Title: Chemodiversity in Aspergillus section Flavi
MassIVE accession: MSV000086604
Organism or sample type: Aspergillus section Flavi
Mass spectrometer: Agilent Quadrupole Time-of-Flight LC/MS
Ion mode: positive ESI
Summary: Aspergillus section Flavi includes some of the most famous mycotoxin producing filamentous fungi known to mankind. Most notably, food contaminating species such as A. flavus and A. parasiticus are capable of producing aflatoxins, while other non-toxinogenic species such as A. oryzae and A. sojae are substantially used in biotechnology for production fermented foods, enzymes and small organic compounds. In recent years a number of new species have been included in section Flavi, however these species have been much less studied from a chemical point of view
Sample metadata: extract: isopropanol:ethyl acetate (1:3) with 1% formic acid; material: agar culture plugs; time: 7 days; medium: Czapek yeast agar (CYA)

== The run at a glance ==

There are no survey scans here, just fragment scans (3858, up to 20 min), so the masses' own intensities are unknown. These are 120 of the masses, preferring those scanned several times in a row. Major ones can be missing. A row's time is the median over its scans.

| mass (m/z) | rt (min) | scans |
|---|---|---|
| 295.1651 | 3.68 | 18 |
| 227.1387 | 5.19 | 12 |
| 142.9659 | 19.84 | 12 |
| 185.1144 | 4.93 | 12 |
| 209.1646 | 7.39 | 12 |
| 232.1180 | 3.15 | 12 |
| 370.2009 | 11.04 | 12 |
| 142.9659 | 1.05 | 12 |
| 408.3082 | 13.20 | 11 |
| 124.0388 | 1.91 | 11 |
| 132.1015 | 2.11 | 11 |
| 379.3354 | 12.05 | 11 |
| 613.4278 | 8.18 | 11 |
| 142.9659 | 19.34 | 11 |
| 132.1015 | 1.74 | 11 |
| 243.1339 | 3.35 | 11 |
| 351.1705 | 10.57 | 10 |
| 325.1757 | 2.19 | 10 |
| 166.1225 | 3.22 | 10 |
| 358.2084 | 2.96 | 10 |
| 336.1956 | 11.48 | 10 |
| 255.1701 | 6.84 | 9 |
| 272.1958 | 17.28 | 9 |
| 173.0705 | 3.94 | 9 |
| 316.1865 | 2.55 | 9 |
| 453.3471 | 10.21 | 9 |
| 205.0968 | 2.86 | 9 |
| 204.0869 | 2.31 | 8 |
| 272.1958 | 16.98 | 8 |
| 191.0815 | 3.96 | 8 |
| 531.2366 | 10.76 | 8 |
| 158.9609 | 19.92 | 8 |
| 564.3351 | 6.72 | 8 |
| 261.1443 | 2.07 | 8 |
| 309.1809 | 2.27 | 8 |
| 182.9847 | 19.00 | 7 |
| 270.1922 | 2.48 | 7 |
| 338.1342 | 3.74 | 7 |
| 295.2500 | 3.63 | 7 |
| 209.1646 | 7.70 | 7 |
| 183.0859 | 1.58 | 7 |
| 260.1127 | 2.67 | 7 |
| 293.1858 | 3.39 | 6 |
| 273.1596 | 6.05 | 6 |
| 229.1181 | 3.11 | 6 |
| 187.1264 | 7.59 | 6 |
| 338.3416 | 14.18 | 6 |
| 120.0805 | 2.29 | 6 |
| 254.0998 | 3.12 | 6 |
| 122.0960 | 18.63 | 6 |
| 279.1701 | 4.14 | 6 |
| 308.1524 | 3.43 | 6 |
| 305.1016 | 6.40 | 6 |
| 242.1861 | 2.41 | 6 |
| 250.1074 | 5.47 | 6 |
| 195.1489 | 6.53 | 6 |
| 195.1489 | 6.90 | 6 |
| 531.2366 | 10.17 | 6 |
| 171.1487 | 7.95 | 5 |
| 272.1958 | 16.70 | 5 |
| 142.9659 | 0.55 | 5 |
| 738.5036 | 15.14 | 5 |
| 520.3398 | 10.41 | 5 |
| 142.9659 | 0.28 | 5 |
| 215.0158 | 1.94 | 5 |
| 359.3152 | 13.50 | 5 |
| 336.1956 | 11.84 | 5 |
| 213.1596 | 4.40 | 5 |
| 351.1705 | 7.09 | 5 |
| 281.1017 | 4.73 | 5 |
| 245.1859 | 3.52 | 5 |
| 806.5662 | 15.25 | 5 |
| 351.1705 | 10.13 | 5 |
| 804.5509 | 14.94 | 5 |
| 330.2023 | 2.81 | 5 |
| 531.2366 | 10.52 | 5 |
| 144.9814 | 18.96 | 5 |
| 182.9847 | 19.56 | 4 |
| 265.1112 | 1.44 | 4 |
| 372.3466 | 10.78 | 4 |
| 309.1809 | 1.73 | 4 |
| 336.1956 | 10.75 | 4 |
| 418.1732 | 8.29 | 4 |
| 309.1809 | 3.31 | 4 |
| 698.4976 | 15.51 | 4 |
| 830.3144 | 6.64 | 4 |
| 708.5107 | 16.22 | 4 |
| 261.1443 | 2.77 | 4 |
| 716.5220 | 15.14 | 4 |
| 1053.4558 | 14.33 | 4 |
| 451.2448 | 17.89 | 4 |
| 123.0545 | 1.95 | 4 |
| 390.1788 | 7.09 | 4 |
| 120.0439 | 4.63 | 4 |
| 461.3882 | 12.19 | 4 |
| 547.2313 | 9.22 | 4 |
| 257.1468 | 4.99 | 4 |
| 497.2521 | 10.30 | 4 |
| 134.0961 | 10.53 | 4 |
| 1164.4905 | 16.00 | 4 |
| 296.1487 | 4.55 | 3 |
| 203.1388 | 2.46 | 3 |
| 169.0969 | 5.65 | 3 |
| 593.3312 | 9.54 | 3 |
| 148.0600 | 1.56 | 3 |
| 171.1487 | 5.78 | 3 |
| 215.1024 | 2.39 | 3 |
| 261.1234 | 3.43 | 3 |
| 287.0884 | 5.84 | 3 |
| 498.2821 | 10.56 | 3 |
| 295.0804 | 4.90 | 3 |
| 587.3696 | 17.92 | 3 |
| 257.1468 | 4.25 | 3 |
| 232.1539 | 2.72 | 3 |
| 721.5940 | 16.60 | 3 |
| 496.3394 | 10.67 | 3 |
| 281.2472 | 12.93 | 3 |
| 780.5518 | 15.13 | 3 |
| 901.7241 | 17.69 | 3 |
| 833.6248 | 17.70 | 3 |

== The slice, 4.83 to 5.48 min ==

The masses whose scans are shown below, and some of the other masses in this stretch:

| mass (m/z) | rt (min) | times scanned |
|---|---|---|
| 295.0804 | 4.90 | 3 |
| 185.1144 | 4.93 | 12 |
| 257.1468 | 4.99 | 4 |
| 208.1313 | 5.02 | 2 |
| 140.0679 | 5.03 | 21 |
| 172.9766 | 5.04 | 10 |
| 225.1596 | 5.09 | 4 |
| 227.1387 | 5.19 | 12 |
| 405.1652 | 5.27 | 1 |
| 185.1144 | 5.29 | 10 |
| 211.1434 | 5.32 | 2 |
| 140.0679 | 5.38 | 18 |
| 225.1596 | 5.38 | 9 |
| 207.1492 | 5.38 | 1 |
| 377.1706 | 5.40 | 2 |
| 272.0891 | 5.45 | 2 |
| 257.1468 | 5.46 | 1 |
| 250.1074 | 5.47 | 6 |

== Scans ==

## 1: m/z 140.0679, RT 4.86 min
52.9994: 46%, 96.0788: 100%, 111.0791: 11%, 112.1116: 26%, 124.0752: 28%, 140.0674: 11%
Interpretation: C5H11NNaO2+; most likely C5H11NO2 as [M+Na]+. No structure assigned.
Assigned peaks:
  m/z 52.9994 CH2NaO+ (C4H9NO lost)
  m/z 96.0788 C4H11NNa+ (CO2 lost)
  m/z 140.0674 C5H11NNaO2+ (precursor)
Structure candidates for C5H11NO2 [M+Na]+, most likely first:
  Amyl nitrite, CC(C)CCON=O: 17%
  something else: 83%

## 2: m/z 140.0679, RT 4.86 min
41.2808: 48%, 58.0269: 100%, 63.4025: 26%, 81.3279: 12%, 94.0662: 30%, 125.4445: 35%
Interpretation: Tentative composition C5H11NNaO2+. This scan alone may not settle the call.

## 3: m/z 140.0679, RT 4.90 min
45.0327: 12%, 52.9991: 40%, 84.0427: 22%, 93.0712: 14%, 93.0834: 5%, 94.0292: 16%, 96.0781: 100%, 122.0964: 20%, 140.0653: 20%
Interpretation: C5H11NNaO2+; most likely C5H11NO2 as [M+Na]+. No structure assigned.
Assigned peaks:
  m/z 45.0327 C2H5O+ (C3H6NNaO lost)
  m/z 52.9991 CH2NaO+ (C4H9NO lost)
  m/z 84.0427 C2H7NNaO+ (C3H4O lost)
  m/z 96.0781 C4H11NNa+ (CO2 lost)
Structure candidates for C5H11NO2 [M+Na]+, most likely first:
  Amyl nitrite, CC(C)CCON=O: 17%
  Isovaline, CCC(C)(N)C(=O)O: 6%
  N-(2-hydroxypropyl)acetamide, CC(=O)NCC(C)O: 3%
  something else: 74%

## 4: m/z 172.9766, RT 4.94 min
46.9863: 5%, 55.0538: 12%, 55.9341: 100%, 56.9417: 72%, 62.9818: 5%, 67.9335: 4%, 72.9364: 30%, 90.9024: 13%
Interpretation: Likely inorganic or metal-containing ion.

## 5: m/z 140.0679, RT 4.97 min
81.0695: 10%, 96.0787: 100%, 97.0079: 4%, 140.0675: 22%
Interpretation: C5H11NNaO2+; most likely C5H11NO2 as [M+Na]+. No structure assigned.
Assigned peaks:
  m/z 96.0787 C4H11NNa+ (CO2 lost)
  m/z 140.0675 C5H11NNaO2+ (precursor)

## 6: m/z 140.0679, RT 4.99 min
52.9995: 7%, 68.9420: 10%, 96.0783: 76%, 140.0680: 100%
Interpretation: C5H11NNaO2+; most likely C5H11NO2 as [M+Na]+. No structure assigned.
Assigned peaks:
  m/z 52.9995 CH2NaO+ (C4H9NO lost)
  m/z 96.0783 C4H11NNa+ (CO2 lost)
  m/z 140.0680 C5H11NNaO2+ (precursor)
Structure candidates for C5H11NO2 [M+Na]+, most likely first:
  VALINE, CC(C)C(N)C(=O)O: 18%
  Isovaline, CCC(C)(N)C(=O)O: 4%
  something else: 78%

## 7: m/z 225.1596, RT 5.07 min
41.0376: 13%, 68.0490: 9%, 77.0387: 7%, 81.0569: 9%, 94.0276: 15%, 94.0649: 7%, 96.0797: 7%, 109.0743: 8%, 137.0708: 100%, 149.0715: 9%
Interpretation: C12H21N2O2+; most likely C12H20N2O2 as [M+H]+. No structure assigned.
Assigned peaks:
  m/z 41.0376 C3H5+
  m/z 68.0490 C4H6N+
  m/z 77.0387 C6H5+
  m/z 94.0276 C5H4NO+
  m/z 94.0649 C6H8N+
  m/z 96.0797 C6H10N+
  m/z 137.0708 C7H9N2O+ (C5H12O lost)

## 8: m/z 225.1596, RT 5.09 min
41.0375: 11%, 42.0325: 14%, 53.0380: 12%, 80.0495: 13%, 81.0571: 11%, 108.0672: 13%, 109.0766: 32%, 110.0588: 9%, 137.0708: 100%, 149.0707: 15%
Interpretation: C12H21N2O2+; most likely C12H20N2O2 as [M+H]+. No structure assigned.
Assigned peaks:
  m/z 41.0375 C3H5+
  m/z 53.0380 C4H5+
  m/z 80.0495 C5H6N+
  m/z 108.0672 C6H8N2+•
  m/z 109.0766 C6H9N2+
  m/z 110.0588 C6H8NO+
  m/z 137.0708 C7H9N2O+ (C5H12O lost)

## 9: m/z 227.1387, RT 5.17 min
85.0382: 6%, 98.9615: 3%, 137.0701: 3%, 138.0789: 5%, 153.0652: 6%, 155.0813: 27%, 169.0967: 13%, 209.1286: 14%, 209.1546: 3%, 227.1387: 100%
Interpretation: C11H19N2O3+; most likely C11H18N2O3 as [M+H]+. No structure assigned. Likely class: Diazines.
Assigned peaks:
  m/z 137.0701 C7H9N2O+ (C4H10O2 lost)
  m/z 138.0789 C7H10N2O+•
  m/z 153.0652 C7H9N2O2+ (C4H10O lost)
  m/z 155.0813 C7H11N2O2+ (C4H8O lost)
  m/z 169.0967 C8H13N2O2+ (C3H6O lost)
  m/z 209.1286 C11H17N2O2+ (H2O lost)
  m/z 227.1387 C11H19N2O3+ (precursor)
Structure candidates for C11H18N2O3 [M+H]+, most likely first:
  Mutaaspergillic acid, CC(C)Cc1ncc(C(C)(C)O)n(O)c1=O: 24%
  Cyclo-(L-Pro-4-OH-Leu), CC(C)(O)CC1NC(=O)C2CCCN2C1=O: 5%
  something else: 71%

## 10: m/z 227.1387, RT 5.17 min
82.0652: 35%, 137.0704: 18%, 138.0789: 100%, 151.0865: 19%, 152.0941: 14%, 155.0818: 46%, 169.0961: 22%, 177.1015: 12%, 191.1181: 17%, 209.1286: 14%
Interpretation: C11H19N2O3+; most likely C11H18N2O3 as [M+H]+. No structure assigned.
Assigned peaks:
  m/z 82.0652 C5H8N+
  m/z 137.0704 C7H9N2O+ (C4H10O2 lost)
  m/z 138.0789 C7H10N2O+•
  m/z 151.0865 C8H11N2O+ (C3H8O2 lost)
  m/z 152.0941 C8H12N2O+•
  m/z 155.0818 C7H11N2O2+ (C4H8O lost)
  m/z 169.0961 C8H13N2O2+ (C3H6O lost)
  m/z 177.1015 C10H13N2O+
  m/z 191.1181 C11H15N2O+ (2 H2O lost)
  m/z 209.1286 C11H17N2O2+ (H2O lost)

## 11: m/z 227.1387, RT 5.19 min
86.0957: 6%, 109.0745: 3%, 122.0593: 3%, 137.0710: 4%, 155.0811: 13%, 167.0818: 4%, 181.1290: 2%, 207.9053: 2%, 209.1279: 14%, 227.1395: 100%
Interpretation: C11H19N2O3+; most likely C11H18N2O3 as [M+H]+. No structure assigned.
Assigned peaks:
  m/z 86.0957 C5H12N+
  m/z 122.0593 C7H8NO+
  m/z 137.0710 C7H9N2O+ (C4H10O2 lost)
  m/z 155.0811 C7H11N2O2+ (C4H8O lost)
  m/z 167.0818 C8H11N2O2+ (C3H8O lost)
  m/z 209.1279 C11H17N2O2+ (H2O lost)
  m/z 227.1395 C11H19N2O3+ (precursor)
Structure candidates for C11H18N2O3 [M+H]+, most likely first:
  CC(C)Cc1c(=O)n(O)c(C(C)C)c[n+]1[O-]: 14%
  something else: 86%

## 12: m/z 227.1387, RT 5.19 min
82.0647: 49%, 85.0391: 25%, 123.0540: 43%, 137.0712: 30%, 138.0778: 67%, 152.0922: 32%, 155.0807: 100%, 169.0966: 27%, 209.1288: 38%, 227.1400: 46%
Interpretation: C11H19N2O3+; most likely C11H18N2O3 as [M+H]+. No structure assigned. Likely class: Diazines.
Assigned peaks:
  m/z 82.0647 C5H8N+
  m/z 85.0391 C3H5N2O+
  m/z 123.0540 C6H7N2O+
  m/z 137.0712 C7H9N2O+ (C4H10O2 lost)
  m/z 138.0778 C7H10N2O+•
  m/z 155.0807 C7H11N2O2+ (C4H8O lost)
  m/z 169.0966 C8H13N2O2+ (C3H6O lost)
  m/z 209.1288 C11H17N2O2+ (H2O lost)
  m/z 227.1400 C11H19N2O3+ (precursor)

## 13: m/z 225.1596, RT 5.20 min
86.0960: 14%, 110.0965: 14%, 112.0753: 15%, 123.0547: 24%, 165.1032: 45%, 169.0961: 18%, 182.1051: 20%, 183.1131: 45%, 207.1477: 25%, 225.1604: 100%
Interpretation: C12H21N2O2+; most likely C12H20N2O2 as [M+H]+. No structure assigned.
Assigned peaks:
  m/z 86.0960 C5H12N+
  m/z 110.0965 C7H12N+
  m/z 112.0753 C6H10NO+
  m/z 123.0547 C6H7N2O+
  m/z 169.0961 C8H13N2O2+ (C4H8 lost)
  m/z 182.1051 C9H14N2O2+•
  m/z 183.1131 C9H15N2O2+ (C3H6 lost)
  m/z 207.1477 C12H19N2O+ (H2O lost)
  m/z 225.1604 C12H21N2O2+ (precursor)
Structure candidates for C12H20N2O2 [M+H]+, most likely first:
  Neoaspergillic acid, CC(C)Cc1ncc(CC(C)C)[n+]([O-])c1O: 20%
  Aspergillic acid, CCC(C)c1cnc(CC(C)C)c(=O)n1O: 16%
  Ochramide A, CC(C)Cc1cnc(C(O)C(C)C)c(=O)[nH]1: 5%
  something else: 59%

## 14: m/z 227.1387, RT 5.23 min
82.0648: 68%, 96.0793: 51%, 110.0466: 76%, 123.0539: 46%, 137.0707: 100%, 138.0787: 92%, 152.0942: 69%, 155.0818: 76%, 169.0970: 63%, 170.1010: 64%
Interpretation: C11H19N2O3+; most likely C11H18N2O3 as [M+H]+. No structure assigned.
Assigned peaks:
  m/z 82.0648 C5H8N+
  m/z 110.0466 C5H6N2O+•
  m/z 123.0539 C6H7N2O+
  m/z 137.0707 C7H9N2O+ (C4H10O2 lost)
  m/z 138.0787 C7H10N2O+•
  m/z 152.0942 C8H12N2O+•
  m/z 155.0818 C7H11N2O2+ (C4H8O lost)
  m/z 169.0970 C8H13N2O2+ (C3H6O lost)

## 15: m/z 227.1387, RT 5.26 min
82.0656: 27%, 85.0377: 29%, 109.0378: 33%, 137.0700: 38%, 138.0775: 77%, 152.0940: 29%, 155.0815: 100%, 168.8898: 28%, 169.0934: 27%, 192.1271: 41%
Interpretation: C11H19N2O3+; most likely C11H18N2O3 as [M+H]+. No structure assigned.
Assigned peaks:
  m/z 82.0656 C5H8N+
  m/z 137.0700 C7H9N2O+ (C4H10O2 lost)
  m/z 138.0775 C7H10N2O+•
  m/z 152.0940 C8H12N2O+•
  m/z 155.0815 C7H11N2O2+ (C4H8O lost)

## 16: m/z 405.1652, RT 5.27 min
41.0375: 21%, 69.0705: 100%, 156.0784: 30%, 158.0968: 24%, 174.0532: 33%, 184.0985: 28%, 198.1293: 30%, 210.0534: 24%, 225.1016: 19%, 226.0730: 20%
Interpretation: Precursor loses C6H12O6 to 225.1016. By mass alone: 158.0968 C11H12N+, 69.0705 C5H9+, 41.0375 C3H5+. Formula: undetermined. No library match.

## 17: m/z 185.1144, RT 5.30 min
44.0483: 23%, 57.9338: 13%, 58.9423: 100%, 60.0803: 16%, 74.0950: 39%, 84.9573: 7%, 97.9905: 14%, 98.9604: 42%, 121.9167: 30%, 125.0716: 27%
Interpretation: Likely inorganic or metal-containing ion. This scan alone may not settle the call.

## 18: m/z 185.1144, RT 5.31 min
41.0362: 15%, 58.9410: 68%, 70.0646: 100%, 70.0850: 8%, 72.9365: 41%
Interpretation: Likely inorganic or metal-containing ion. This scan alone may not settle the call.

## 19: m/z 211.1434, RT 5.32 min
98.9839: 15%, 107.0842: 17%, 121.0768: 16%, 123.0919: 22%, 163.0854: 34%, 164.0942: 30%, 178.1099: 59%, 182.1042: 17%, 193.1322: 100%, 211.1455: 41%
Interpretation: C11H19N2O2+; most likely C11H18N2O2 as [M+H]+. No structure assigned.
Assigned peaks:
  m/z 123.0919 C7H11N2+ (C4H8O2 lost)
  m/z 163.0854 C9H11N2O+
  m/z 164.0942 C9H12N2O+•
  m/z 178.1099 C10H14N2O+•
  m/z 182.1042 C9H14N2O2+•
  m/z 193.1322 C11H17N2O+ (H2O lost)
  m/z 211.1455 C11H19N2O2+ (precursor)
Structure candidates for C11H18N2O2 [M+H]+, most likely first:
  CCC(C)(O)c1cnc(C(C)C)c(=O)[nH]1 (in silico): 9%
  CCC(C)c1ncc(C(C)(C)O)[nH]c1=O (in silico): 4%
  something else: 87%

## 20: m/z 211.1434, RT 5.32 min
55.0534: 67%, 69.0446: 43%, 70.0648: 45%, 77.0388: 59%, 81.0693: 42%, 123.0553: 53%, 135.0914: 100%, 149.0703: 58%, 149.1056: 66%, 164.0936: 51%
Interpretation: C11H19N2O2+; most likely C11H18N2O2 as [M+H]+. No structure assigned.
Assigned peaks:
  m/z 55.0534 C4H7+
  m/z 69.0446 C3H5N2+
  m/z 70.0648 C4H8N+
  m/z 77.0388 C6H5+
  m/z 81.0693 C6H9+
  m/z 123.0553 C6H7N2O+ (C5H12O lost)
  m/z 135.0914 C8H11N2+ (C3H8O2 lost)
  m/z 149.0703 C8H9N2O+
  m/z 164.0936 C9H12N2O+•
Structure candidates for C11H18N2O2 [M+H]+, most likely first:
  CCC(C)c1ncc(C(C)(C)O)[nH]c1=O (in silico): 6%
  CCC(C)(O)c1cnc(C(C)C)c(=O)[nH]1 (in silico): 6%
  something else: 88%

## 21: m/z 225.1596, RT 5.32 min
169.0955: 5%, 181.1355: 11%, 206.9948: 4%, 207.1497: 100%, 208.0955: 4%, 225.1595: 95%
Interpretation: Ion formula C12H21N2O2+; adduct and structure open.
Assigned peaks:
  m/z 207.1497 C12H19N2O+ (H2O lost)
  m/z 225.1595 C12H21N2O2+ (precursor)

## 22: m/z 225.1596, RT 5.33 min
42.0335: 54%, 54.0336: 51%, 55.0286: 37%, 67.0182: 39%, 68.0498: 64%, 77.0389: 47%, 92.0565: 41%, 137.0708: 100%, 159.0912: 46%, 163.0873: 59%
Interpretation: C12H21N2O2+; most likely C12H20N2O2 as [M+H]+. No structure assigned. This scan alone may not settle the call.
Assigned peaks:
  m/z 42.0335 C2H4N+
  m/z 54.0336 C3H4N+
  m/z 55.0286 C2H3N2+
  m/z 67.0182 C4H3O+
  m/z 68.0498 C4H6N+
  m/z 77.0389 C6H5+
  m/z 137.0708 C7H9N2O+ (C5H12O lost)
  m/z 159.0912 C10H11N2+

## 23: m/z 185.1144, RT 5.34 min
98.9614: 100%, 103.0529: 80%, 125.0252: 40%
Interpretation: Tentative composition C8H18NaO3+. Another ion of the same compound would help confirm this. Much of the strong signal is not assigned to this ion.

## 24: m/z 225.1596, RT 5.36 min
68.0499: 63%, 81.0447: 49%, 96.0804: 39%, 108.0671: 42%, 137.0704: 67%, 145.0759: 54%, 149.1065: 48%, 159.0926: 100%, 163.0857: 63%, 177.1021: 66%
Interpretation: C12H21N2O2+; most likely C12H20N2O2 as [M+H]+. No structure assigned. This scan alone may not settle the call.
Assigned peaks:
  m/z 68.0499 C4H6N+
  m/z 81.0447 C4H5N2+
  m/z 96.0804 C6H10N+
  m/z 108.0671 C6H8N2+•
  m/z 137.0704 C7H9N2O+ (C5H12O lost)
  m/z 145.0759 C9H9N2+
  m/z 149.1065 C9H13N2+ (C3H8O2 lost)
  m/z 163.0857 C9H11N2O+
  m/z 177.1021 C10H13N2O+

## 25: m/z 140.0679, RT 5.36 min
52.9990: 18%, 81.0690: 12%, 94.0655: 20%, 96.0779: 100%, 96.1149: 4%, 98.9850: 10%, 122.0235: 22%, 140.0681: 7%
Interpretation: C5H11NNaO2+; most likely C5H11NO2 as [M+Na]+. No structure assigned. This scan alone may not settle the call.
Assigned peaks:
  m/z 52.9990 CH2NaO+ (C4H9NO lost)
  m/z 96.0779 C4H11NNa+ (CO2 lost)
  m/z 140.0681 C5H11NNaO2+ (precursor)
Structure candidates for C5H11NO2 [M+Na]+, most likely first:
  Amyl nitrite, CC(C)CCON=O: 26%
  Isovaline, CCC(C)(N)C(=O)O: 3%
  butyl carbamate, CCCCOC(N)=O: 3%
  something else: 68%

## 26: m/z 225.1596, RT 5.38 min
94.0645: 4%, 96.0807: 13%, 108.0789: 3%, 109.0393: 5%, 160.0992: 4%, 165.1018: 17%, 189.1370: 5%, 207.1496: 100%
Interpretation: C12H21N2O2+; most likely C12H20N2O2 as [M+H]+. No structure assigned. This scan alone may not settle the call.
Assigned peaks:
  m/z 96.0807 C6H10N+
  m/z 109.0393 C5H5N2O+
  m/z 165.1018 C9H13N2O+ (C3H8O lost)
  m/z 189.1370 C12H17N2+ (2 H2O lost)
  m/z 207.1496 C12H19N2O+ (H2O lost)

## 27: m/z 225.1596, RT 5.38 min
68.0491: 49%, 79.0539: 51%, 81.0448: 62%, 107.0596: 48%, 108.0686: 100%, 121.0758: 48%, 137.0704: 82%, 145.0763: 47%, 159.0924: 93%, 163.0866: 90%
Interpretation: C12H21N2O2+; most likely C12H20N2O2 as [M+H]+. No structure assigned. This scan alone may not settle the call.
Assigned peaks:
  m/z 68.0491 C4H6N+
  m/z 79.0539 C6H7+
  m/z 81.0448 C4H5N2+
  m/z 107.0596 C6H7N2+
  m/z 108.0686 C6H8N2+•
  m/z 121.0758 C7H9N2+
  m/z 137.0704 C7H9N2O+ (C5H12O lost)
  m/z 145.0763 C9H9N2+
  m/z 163.0866 C9H11N2O+

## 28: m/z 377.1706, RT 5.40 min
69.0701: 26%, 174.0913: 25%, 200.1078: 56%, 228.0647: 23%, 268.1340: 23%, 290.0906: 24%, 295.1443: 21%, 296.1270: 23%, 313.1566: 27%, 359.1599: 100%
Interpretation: Tentative composition C19H25N2O6+.
Assigned peaks:
  m/z 69.0701 C5H9+
  m/z 174.0913 C11H12NO+
  m/z 228.0647 C13H10NO3+
  m/z 268.1340 C17H18NO2+
  m/z 290.0906 C14H14N2O5+•
  m/z 295.1443 C18H19N2O2+
  m/z 296.1270 C18H18NO3+
  m/z 359.1599 C19H23N2O5+ (H2O lost)

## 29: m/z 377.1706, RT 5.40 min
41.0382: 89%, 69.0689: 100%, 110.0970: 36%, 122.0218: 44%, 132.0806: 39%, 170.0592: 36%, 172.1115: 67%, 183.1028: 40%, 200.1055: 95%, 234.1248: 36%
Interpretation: By mass alone: 172.1115 C12H14N+, 132.0806 C9H10N+, 110.0970 C7H12N+, 69.0689 C5H9+, 41.0382 C3H5+. Formula: undetermined. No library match.

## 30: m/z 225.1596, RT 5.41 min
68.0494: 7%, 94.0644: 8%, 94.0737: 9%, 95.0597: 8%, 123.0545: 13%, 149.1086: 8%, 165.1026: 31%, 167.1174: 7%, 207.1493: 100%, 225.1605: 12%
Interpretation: Tentative composition C12H21N2O2+.
Assigned peaks:
  m/z 68.0494 C4H6N+
  m/z 94.0644 C6H8N+
  m/z 95.0597 C5H7N2+
  m/z 123.0545 C6H7N2O+
  m/z 165.1026 C9H13N2O+ (C3H8O lost)
  m/z 167.1174 C9H15N2O+ (C3H6O lost)
  m/z 207.1493 C12H19N2O+ (H2O lost)
  m/z 225.1605 C12H21N2O2+ (precursor)

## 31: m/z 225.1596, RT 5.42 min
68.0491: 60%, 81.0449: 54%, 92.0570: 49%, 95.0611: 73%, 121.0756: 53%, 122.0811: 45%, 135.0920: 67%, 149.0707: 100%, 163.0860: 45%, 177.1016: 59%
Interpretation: C12H21N2O2+; most likely C12H20N2O2 as [M+H]+. No structure assigned. This scan alone may not settle the call.
Assigned peaks:
  m/z 68.0491 C4H6N+
  m/z 81.0449 C4H5N2+
  m/z 95.0611 C5H7N2+
  m/z 121.0756 C7H9N2+
  m/z 135.0920 C8H11N2+ (C4H10O2 lost)
  m/z 163.0860 C9H11N2O+
  m/z 177.1016 C10H13N2O+

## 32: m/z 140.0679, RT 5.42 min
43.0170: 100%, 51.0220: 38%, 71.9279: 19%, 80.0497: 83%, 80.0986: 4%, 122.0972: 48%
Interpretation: Tentative composition C5H11NNaO2+. This scan alone may not settle the call.
Assigned peaks:
  m/z 43.0170 C2H3O+ (C3H8NNaO lost)
  m/z 51.0220 C4H3+
  m/z 80.0497 C5H6N+
Structure candidates for C5H11NO2 [M+Na]+, most likely first:
  VALINE, CC(C)C(N)C(=O)O: 22%
  Amyl nitrite, CC(C)CCON=O: 3%
  something else: 75%

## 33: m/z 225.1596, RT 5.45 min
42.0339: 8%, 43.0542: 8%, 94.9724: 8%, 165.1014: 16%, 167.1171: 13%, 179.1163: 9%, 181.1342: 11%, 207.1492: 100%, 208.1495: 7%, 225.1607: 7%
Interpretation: C12H21N2O2+; most likely C12H20N2O2 as [M+H]+. No structure assigned.
Assigned peaks:
  m/z 42.0339 C2H4N+
  m/z 43.0542 C3H7+
  m/z 165.1014 C9H13N2O+ (C3H8O lost)
  m/z 167.1171 C9H15N2O+ (C3H6O lost)
  m/z 179.1163 C10H15N2O+ (C2H6O lost)
  m/z 181.1342 C10H17N2O+ (C2H4O lost)
  m/z 207.1492 C12H19N2O+ (H2O lost)
  m/z 225.1607 C12H21N2O2+ (precursor)
Structure candidates for C12H20N2O2 [M+H]+, most likely first:
  Deoxyneo-beta-hydroxyaspergillic acid, CC(C)Cc1ncc(CC(C)(C)O)[nH]c1=O: 14%
  something else: 86%

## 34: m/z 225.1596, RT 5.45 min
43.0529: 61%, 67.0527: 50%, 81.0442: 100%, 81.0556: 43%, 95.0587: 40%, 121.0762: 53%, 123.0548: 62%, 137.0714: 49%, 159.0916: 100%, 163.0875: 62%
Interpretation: Tentative composition C12H21N2O2+.
Assigned peaks:
  m/z 81.0442 C4H5N2+
  m/z 121.0762 C7H9N2+
  m/z 123.0548 C6H7N2O+
  m/z 137.0714 C7H9N2O+ (C5H12O lost)
  m/z 159.0916 C10H11N2+
Structure candidates for C12H20N2O2 [M+H]+, most likely first:
  Deoxyneo-beta-hydroxyaspergillic acid, CC(C)Cc1ncc(CC(C)(C)O)[nH]c1=O: 14%
  Ochramide A, CC(C)Cc1cnc(C(O)C(C)C)c(=O)[nH]1: 8%
  something else: 78%

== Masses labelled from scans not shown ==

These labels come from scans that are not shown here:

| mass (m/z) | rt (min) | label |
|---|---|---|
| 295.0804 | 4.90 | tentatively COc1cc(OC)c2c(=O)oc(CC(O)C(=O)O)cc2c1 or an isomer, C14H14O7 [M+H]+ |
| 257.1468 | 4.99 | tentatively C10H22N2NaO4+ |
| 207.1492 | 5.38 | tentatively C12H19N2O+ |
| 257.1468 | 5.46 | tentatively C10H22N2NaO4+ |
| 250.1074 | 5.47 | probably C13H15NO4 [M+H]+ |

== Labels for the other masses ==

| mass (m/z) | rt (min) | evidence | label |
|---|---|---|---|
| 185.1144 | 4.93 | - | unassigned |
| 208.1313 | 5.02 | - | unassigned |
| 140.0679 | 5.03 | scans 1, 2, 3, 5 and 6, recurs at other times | probably C5H11NO2 [M+Na]+ (perhaps background, or a peak's tail) |
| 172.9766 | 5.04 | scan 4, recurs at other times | probably an inorganic or metal-containing ion (perhaps background, or a peak's tail) |
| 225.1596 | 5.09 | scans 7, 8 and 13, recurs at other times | probably C12H20N2O2 [M+H]+ (perhaps background, or a peak's tail) |
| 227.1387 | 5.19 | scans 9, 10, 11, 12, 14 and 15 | probably C11H18N2O3 [M+H]+ |
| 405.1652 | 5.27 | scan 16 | unassigned |
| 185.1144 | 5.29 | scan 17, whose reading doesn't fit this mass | unassigned |
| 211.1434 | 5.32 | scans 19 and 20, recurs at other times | probably C11H18N2O2 [M+H]+ (perhaps background, or a peak's tail) |
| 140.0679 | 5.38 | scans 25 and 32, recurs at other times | probably C5H11NO2 [M+Na]+ (perhaps background, or a peak's tail) |
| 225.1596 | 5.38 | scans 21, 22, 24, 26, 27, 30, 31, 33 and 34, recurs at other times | probably C12H20N2O2 [M+H]+ (perhaps background, or a peak's tail) |
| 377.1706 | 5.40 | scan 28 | tentatively C19H25N2O6+ |
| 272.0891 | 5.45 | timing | probably [M+Na]+ of the molecule that gives 250.1074 (C13H15NO4) |

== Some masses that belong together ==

- At 5.47 min, 2 masses probably come from one molecule, C13H15NO4: 250.1074 [M+H]+ and 272.0891 [M+Na]+.